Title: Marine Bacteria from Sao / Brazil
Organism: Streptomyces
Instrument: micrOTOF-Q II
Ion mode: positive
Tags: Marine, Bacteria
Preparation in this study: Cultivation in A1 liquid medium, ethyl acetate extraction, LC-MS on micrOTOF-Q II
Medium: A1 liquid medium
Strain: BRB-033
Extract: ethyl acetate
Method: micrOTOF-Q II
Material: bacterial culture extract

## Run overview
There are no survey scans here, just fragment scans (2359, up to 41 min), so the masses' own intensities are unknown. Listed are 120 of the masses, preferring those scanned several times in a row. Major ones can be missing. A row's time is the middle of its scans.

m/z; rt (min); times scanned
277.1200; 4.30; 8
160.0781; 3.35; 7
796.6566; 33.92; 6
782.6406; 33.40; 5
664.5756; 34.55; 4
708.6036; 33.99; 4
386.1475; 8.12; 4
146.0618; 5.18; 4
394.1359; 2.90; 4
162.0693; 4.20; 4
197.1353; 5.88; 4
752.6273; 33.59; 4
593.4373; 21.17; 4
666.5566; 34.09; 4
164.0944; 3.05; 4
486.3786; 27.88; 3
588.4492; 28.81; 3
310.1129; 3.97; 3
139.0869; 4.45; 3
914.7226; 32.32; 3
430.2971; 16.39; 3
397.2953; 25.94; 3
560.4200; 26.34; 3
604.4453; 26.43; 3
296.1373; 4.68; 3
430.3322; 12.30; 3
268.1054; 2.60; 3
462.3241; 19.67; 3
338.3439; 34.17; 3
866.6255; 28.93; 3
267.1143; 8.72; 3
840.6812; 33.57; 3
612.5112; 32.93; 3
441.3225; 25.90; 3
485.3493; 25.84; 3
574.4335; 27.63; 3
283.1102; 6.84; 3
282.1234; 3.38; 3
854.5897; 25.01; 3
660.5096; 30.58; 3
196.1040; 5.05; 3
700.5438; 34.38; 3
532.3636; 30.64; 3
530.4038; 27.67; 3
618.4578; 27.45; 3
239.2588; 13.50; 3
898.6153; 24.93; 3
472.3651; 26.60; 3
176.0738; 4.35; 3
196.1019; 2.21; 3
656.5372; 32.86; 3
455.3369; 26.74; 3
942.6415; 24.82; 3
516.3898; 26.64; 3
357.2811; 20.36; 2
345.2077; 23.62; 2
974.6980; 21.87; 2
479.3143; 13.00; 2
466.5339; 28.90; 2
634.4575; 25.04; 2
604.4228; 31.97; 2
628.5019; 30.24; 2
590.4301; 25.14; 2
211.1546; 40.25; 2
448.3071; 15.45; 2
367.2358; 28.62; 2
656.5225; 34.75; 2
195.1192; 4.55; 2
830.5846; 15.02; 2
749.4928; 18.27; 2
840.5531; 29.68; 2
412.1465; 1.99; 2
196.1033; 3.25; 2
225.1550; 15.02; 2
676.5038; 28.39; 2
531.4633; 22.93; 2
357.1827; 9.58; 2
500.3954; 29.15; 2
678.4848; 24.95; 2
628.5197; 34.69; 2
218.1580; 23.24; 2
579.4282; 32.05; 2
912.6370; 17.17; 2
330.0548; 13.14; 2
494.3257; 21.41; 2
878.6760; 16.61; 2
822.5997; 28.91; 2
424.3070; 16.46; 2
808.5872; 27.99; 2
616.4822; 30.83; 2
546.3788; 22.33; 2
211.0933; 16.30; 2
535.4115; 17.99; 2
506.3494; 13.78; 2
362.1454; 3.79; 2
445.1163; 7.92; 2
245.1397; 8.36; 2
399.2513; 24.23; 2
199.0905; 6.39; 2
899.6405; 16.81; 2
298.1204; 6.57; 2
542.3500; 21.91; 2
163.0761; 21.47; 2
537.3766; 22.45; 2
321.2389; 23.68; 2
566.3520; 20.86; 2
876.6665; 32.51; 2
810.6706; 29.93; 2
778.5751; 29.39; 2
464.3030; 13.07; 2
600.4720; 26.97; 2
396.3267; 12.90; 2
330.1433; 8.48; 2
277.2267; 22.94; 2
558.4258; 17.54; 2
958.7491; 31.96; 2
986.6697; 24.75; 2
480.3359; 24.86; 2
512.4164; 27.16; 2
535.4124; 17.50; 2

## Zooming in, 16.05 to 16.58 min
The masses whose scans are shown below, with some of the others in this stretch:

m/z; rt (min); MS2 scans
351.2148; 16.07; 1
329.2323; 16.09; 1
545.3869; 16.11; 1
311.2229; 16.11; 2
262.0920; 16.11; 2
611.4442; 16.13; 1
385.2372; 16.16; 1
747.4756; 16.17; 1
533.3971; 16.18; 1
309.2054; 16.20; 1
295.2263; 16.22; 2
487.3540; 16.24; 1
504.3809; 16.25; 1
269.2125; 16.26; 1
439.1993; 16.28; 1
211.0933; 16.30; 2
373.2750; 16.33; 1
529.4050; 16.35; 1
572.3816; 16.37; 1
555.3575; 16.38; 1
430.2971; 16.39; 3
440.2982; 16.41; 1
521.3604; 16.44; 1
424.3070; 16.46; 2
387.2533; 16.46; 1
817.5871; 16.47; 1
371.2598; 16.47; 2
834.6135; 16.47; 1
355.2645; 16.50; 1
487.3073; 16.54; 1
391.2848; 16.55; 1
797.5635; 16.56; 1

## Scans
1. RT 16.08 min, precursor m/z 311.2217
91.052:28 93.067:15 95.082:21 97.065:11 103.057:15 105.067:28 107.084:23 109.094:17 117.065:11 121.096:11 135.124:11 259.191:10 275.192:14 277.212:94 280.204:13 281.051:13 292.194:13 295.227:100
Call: Tentative formulas, best first: C18H31O4+ 0.21.

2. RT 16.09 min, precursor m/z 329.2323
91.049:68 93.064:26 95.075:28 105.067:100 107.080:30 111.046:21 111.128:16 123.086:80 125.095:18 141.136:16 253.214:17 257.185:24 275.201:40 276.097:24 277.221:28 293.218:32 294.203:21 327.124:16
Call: Fragments with one fitting formula: 141.136 C8H17N2+, 107.080 C3H11N2O2+.

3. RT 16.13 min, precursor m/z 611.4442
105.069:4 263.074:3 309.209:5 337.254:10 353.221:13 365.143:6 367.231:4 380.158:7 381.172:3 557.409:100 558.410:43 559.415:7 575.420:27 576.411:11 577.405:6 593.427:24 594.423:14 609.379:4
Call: Likely formula C37H58N2O5 ([M+H]+, ion C37H59N2O5+).
Candidates for C37H58N2O5 [M+H]+, with the chance of each:
- 15% CC(CCC(=O)NCCCCCNC(=O)Cc1ccccc1)C1CCC2C3C(O)CC4CC(O)CCC4(C)C3CC(O)C12C (in silico)
- 5% Cc1ccc(C(=O)NCCCCCNC(=O)CCC(C)C2CCC3C4C(O)CC5CC(O)CCC5(C)C4CC(O)C23C)cc1 (in silico)
- 80% something else
Peak formulas, by exact mass:
- 593.427: C37H57N2O4+ loss of H2O
- 575.420: C37H55N2O3+ loss of 2 H2O
- 557.409: C37H53N2O2+ loss of 3 H2O
- 353.221: C22H29N2O2+
- 337.254: C24H33O+

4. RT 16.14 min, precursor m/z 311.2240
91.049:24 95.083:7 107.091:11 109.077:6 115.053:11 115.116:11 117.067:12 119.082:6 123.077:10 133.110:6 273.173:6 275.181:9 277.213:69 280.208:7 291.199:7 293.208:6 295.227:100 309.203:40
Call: Fragments with one fitting formula: 109.077 C6H9N2+. Tentative formulas, best first: C18H31O4+ 0.39.

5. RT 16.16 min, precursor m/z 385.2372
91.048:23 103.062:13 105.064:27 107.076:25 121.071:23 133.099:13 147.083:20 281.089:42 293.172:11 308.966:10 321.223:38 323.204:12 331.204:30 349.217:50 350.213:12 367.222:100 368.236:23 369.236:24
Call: Precursor loses H2O to 367.222, 3 H2O to 331.204. Fragments with one fitting formula: 105.064 C3H9N2O2+.

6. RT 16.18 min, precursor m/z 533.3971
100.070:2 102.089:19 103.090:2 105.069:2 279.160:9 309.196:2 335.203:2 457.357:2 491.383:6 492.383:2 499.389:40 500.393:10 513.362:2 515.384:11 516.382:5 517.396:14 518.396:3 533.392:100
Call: Best formula C31H52N2O5 as [M+H]+; not identified further.
Peak formulas, by exact mass:
- 533.392: C31H53N2O5+ (precursor)
- 515.384: C31H51N2O4+ loss of H2O
- 491.383: C29H51N2O4+ loss of C2H2O
- 105.069: C8H9+
- 102.089: C5H12NO+

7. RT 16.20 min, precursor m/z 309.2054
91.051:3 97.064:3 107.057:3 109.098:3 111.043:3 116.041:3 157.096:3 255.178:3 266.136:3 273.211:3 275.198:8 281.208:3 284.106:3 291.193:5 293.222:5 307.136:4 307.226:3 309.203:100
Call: Precursor loses H2O to 291.193, CO to 281.208.

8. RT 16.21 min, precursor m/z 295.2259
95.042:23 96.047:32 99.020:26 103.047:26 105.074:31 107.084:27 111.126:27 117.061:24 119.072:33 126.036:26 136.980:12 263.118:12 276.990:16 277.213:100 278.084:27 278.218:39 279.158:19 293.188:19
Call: Precursor loses H2O to 277.213.

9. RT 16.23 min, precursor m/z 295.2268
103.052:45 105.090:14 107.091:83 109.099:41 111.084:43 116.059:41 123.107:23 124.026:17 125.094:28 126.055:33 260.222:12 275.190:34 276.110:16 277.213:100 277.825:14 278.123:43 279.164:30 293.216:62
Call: Precursor loses H2O to 277.213. Fragments with one fitting formula: 105.090 C5H13O2+.

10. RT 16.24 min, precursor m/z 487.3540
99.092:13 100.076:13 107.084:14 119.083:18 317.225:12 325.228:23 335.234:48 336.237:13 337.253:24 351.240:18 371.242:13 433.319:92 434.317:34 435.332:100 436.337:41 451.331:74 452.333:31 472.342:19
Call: Precursor loses 2 H2O to 451.331, 3 H2O to 433.319. Fragments with one fitting formula: 99.092 C5H11N2+.

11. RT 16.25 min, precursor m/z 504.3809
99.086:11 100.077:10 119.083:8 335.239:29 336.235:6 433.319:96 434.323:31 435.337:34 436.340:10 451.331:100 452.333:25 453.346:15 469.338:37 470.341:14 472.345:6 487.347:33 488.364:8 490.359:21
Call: Precursor loses NH3 to 487.347, H2O + NH3 to 469.338. Fragments with one fitting formula: 100.077 C5H10NO+. Tentative formulas, best first: C29H50N3O4+ 0.10.

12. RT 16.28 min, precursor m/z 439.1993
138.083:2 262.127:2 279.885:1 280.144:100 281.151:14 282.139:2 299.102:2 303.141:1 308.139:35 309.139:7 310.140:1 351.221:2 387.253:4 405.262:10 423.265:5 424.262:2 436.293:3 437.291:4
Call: Likely formula C23H26N4O5 ([M+H]+, ion C23H27N4O5+). Class: Carboxylic acids and derivatives.
Peak formulas, by exact mass:
- 308.139: C18H18N3O2+ loss of C5H9NO3
- 280.144: C17H18N3O+ loss of C6H9NO4

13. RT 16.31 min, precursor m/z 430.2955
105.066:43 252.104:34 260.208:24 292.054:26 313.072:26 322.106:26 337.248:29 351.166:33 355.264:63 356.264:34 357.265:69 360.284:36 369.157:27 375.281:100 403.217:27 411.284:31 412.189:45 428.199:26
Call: Composition C26H40NO4+; not identified further. A better scan would help confirm this. Much of the strong signal is not assigned to this ion.

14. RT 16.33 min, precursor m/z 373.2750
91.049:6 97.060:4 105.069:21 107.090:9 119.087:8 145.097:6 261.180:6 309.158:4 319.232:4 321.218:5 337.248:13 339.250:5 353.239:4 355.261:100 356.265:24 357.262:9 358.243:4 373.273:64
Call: Likely formula C24H36O3 ([M+H]+, ion C24H37O3+).
Peak formulas, by exact mass:
- 373.273: C24H37O3+ (precursor)
- 355.261: C24H35O2+ loss of H2O
- 337.248: C24H33O+ loss of 2 H2O
- 321.218: C23H29O+
- 105.069: C8H9+

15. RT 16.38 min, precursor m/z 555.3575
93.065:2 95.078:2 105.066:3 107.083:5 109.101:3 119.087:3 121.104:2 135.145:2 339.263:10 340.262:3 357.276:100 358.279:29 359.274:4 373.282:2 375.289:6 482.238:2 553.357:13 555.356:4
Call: Ion formula probably C26H47N6O7+. The call may need more than this one scan.
Peak formulas, by exact mass:
- 107.083: C8H11+

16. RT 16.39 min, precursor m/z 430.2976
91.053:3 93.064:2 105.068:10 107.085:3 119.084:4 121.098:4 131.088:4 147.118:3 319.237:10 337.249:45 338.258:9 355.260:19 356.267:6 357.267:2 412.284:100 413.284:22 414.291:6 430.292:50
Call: [M+H-2H2O]+ of C26H43NO6; a weak lead is glycocholic acid, CC(CCC(=O)NCC(=O)O)C1CCC2C3C(O)CC4CC(O)CCC4(C)C3CC(O)C12C or something close to it. Class: Steroids and steroid derivatives.
Candidates, with the chance of each:
- 18% glycocholic acid, CC(CCC(=O)NCC(=O)O)C1CCC2C3C(O)CC4CC(O)CCC4(C)C3CC(O)C12C as [M+H-2H2O]+
- 7% CC(CCC(=O)NCC(=O)O)C1CCC2C3C(O)C=C4CC(O)CCC4(C)C3CCC12C as [M+H-H2O]+
- 6% glycohyocholic acid, CC(CCC(=O)NCC(=O)O)C1CCC2C3C(O)C(O)C4CC(O)CCC4(C)C3CCC12C as [M+H-2H2O]+
- 3% CC(CCC(=O)NCC(=O)O)C1CCC2C3CCC4CC(=O)CCC4(C)C3CC(O)C12C as [M+H-H2O]+ (in silico)
- 66% something else
Peak formulas, by exact mass:
- 430.292: C26H40NO4+ (precursor)
- 412.284: C26H38NO3+ loss of H2O
- 355.260: C24H35O2+ loss of C2H5NO2
- 337.249: C24H33O+ loss of C2H7NO3
- 319.237: C24H31+
- 119.084: C9H11+
- 105.068: C8H9+

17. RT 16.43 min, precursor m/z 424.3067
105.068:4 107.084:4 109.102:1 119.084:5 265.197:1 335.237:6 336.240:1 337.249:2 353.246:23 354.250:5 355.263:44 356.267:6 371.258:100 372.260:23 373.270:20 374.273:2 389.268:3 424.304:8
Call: [M+NH4]+ of C24H38O5; a weak lead is 3-alpha-7-beta-12-keto, CC(CCC(=O)O)C1CCC2C3C(O)CC4CC(O)CCC4(C)C3CC(=O)C12C or something close to it. Class: Steroids and steroid derivatives.
Candidates for C24H38O5 [M+NH4]+, with the chance of each:
- 41% 3-alpha-7-beta-12-keto, CC(CCC(=O)O)C1CCC2C3C(O)CC4CC(O)CCC4(C)C3CC(=O)C12C
- 11% 6alpha,7alpha-Dihydroxy-3-oxo-5beta-cholan-24-oic Acid, CC(CCC(=O)O)C1CCC2C3C(O)C(O)C4CC(=O)CCC4(C)C3CCC12C
- 5% 6beta,12alpha-Dihydroxy-3-oxo-5beta-cholan-24-oic Acid, CC(CCC(=O)O)C1CCC2C3CC(O)C4CC(=O)CCC4(C)C3CC(O)C12C
- 4% CC(CCC(=O)O)C1CCC2C3CCC4CC(O)CC(=O)C4(C)C3CC(O)C12C
- 3% CC(CCC(=O)O)C1CCC2C3OC(=O)CC4CC(O)CCC4(C)C3CCC12C
- 36% something else
Peak formulas, by exact mass:
- 424.304: C24H42NO5+ (precursor)
- 371.258: C24H35O3+ loss of 2 H2O + NH3
- 353.246: C24H33O2+
- 335.237: C24H31O+
- 119.084: C9H11+
- 105.068: C8H9+

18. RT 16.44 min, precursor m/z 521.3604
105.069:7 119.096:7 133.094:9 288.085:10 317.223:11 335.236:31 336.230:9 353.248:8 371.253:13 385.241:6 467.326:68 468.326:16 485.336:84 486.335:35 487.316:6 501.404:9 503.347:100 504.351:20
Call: Likely formula C29H48N2O6 ([M+H]+, ion C29H49N2O6+). Class: Steroids and steroid derivatives.
Peak formulas, by exact mass:
- 503.347: C29H47N2O5+ loss of H2O
- 487.316: C28H43N2O5+
- 485.336: C29H45N2O4+ loss of 2 H2O
- 468.326: C26H46NO6+ loss of C3H3N
- 467.326: C29H43N2O3+ loss of 3 H2O
- 317.223: C19H29N2O2+
- 105.069: C8H9+

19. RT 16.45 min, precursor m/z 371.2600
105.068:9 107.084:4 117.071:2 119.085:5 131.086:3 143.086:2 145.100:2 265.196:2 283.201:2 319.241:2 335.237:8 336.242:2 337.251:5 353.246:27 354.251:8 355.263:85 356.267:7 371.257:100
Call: Composition C24H35O3+; not identified further. Possibly formed in the source.

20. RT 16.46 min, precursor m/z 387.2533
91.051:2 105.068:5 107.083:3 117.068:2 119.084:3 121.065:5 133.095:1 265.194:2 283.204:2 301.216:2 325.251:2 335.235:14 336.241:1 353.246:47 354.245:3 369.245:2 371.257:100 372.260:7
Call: Composition C24H35O4+; not identified further. Possibly formed in the source.

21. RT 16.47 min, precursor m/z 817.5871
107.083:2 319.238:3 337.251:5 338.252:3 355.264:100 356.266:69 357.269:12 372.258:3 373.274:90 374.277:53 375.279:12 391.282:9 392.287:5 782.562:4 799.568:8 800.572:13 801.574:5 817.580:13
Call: Composition C48H81O10+; not identified further. Class: Steroids and steroid derivatives.
Peak formulas, by exact mass:
- 817.580: C48H81O10+ (precursor)
- 799.568: C48H79O9+ loss of H2O
- 391.282: C24H39O4+
- 373.274: C24H37O3+
- 355.264: C24H35O2+
- 337.251: C24H33O+

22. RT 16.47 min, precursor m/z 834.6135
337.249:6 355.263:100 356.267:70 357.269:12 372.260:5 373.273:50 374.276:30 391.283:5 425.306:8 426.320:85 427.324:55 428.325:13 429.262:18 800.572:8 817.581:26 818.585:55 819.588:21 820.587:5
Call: Composition C48H84NO10+; not identified further. Class: Steroids and steroid derivatives.
Peak formulas, by exact mass:
- 817.581: C48H81O10+ loss of NH3
- 800.572: C47H78NO9+
- 429.262: C26H37O5+
- 426.320: C24H44NO5+
- 391.283: C24H39O4+
- 373.273: C24H37O3+
- 355.263: C24H35O2+
- 337.249: C24H33O+

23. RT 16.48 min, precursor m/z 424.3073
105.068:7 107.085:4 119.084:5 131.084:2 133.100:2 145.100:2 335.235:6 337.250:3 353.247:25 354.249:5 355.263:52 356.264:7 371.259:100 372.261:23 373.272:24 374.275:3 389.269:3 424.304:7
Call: [M+NH4]+ of C24H38O5; a weak lead is 3-alpha-7-beta-12-keto, CC(CCC(=O)O)C1CCC2C3C(O)CC4CC(O)CCC4(C)C3CC(=O)C12C or something close to it. Class: Steroids and steroid derivatives.
Candidates for C24H38O5 [M+NH4]+, with the chance of each:
- 40% 3-alpha-7-beta-12-keto, CC(CCC(=O)O)C1CCC2C3C(O)CC4CC(O)CCC4(C)C3CC(=O)C12C
- 11% 6alpha,7alpha-Dihydroxy-3-oxo-5beta-cholan-24-oic Acid, CC(CCC(=O)O)C1CCC2C3C(O)C(O)C4CC(=O)CCC4(C)C3CCC12C
- 5% 6beta,12alpha-Dihydroxy-3-oxo-5beta-cholan-24-oic Acid, CC(CCC(=O)O)C1CCC2C3CC(O)C4CC(=O)CCC4(C)C3CC(O)C12C
- 4% CC(CCC(=O)O)C1CCC2C3CCC4CC(O)CC(=O)C4(C)C3CC(O)C12C
- 3% CC(CCC(=O)O)C1CCC2C3OC(=O)CC4CC(O)CCC4(C)C3CCC12C
- 37% something else
Peak formulas, by exact mass:
- 424.304: C24H42NO5+ (precursor)
- 371.259: C24H35O3+ loss of 2 H2O + NH3
- 353.247: C24H33O2+
- 335.235: C24H31O+
- 119.084: C9H11+
- 105.068: C8H9+

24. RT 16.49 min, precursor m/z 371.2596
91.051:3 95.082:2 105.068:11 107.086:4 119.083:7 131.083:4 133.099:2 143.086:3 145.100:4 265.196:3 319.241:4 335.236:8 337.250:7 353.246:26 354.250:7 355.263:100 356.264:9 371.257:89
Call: Composition C24H35O3+; not identified further. Possibly formed in the source.

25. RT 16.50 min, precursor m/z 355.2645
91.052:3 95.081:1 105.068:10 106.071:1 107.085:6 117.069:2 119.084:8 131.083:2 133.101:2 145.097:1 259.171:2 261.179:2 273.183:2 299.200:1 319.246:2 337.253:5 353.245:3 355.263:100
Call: Ion formula probably C22H36NaO2+. Possibly formed in the source.
Peak formulas, by exact mass:
- 299.200: C18H28NaO2+ loss of C4H8
- 261.179: C15H26NaO2+ loss of C7H10
- 133.101: C10H13+
- 107.085: C8H11+

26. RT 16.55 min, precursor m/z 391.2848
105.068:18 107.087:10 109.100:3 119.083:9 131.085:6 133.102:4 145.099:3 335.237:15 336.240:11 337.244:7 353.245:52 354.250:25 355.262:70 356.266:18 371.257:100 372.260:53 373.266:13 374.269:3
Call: Ion formula probably C22H40NaO4+.

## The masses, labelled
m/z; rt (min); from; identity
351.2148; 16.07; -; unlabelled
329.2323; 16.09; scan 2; unlabelled
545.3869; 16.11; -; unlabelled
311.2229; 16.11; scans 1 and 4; unlabelled
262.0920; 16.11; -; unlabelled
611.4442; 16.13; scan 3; probably C37H58N2O5 [M+H]+
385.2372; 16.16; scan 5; unlabelled
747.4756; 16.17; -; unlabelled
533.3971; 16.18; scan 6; probably C31H52N2O5 [M+H]+
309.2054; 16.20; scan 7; unlabelled
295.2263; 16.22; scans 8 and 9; unlabelled
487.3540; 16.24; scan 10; unlabelled
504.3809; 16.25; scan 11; unlabelled
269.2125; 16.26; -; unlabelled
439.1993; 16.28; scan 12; probably C23H26N4O5 [M+H]+
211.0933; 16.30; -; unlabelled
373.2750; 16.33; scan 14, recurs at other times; probably C24H36O3 [M+H]+ (perhaps background, or a peak's tail)
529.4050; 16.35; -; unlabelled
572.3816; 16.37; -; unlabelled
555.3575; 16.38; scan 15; tentatively C26H47N6O7+
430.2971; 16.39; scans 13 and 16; tentatively glycocholic acid or an isomer, C26H43NO6 [M+H-2H2O]+
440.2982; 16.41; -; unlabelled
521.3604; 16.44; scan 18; probably C29H48N2O6 [M+H]+
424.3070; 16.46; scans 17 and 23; tentatively 3-alpha-7-beta-12-keto or an isomer, C24H38O5 [M+NH4]+
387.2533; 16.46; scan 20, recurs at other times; probably C24H35O4+ (perhaps background, or a peak's tail)
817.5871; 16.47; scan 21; C48H81O10+
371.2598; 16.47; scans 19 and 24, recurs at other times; probably C24H35O3+ (perhaps background, or a peak's tail)
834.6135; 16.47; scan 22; C48H84NO10+
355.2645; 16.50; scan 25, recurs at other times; tentatively C22H36NaO2+ (perhaps background, or a peak's tail)
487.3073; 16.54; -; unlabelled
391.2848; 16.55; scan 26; tentatively C22H40NaO4+
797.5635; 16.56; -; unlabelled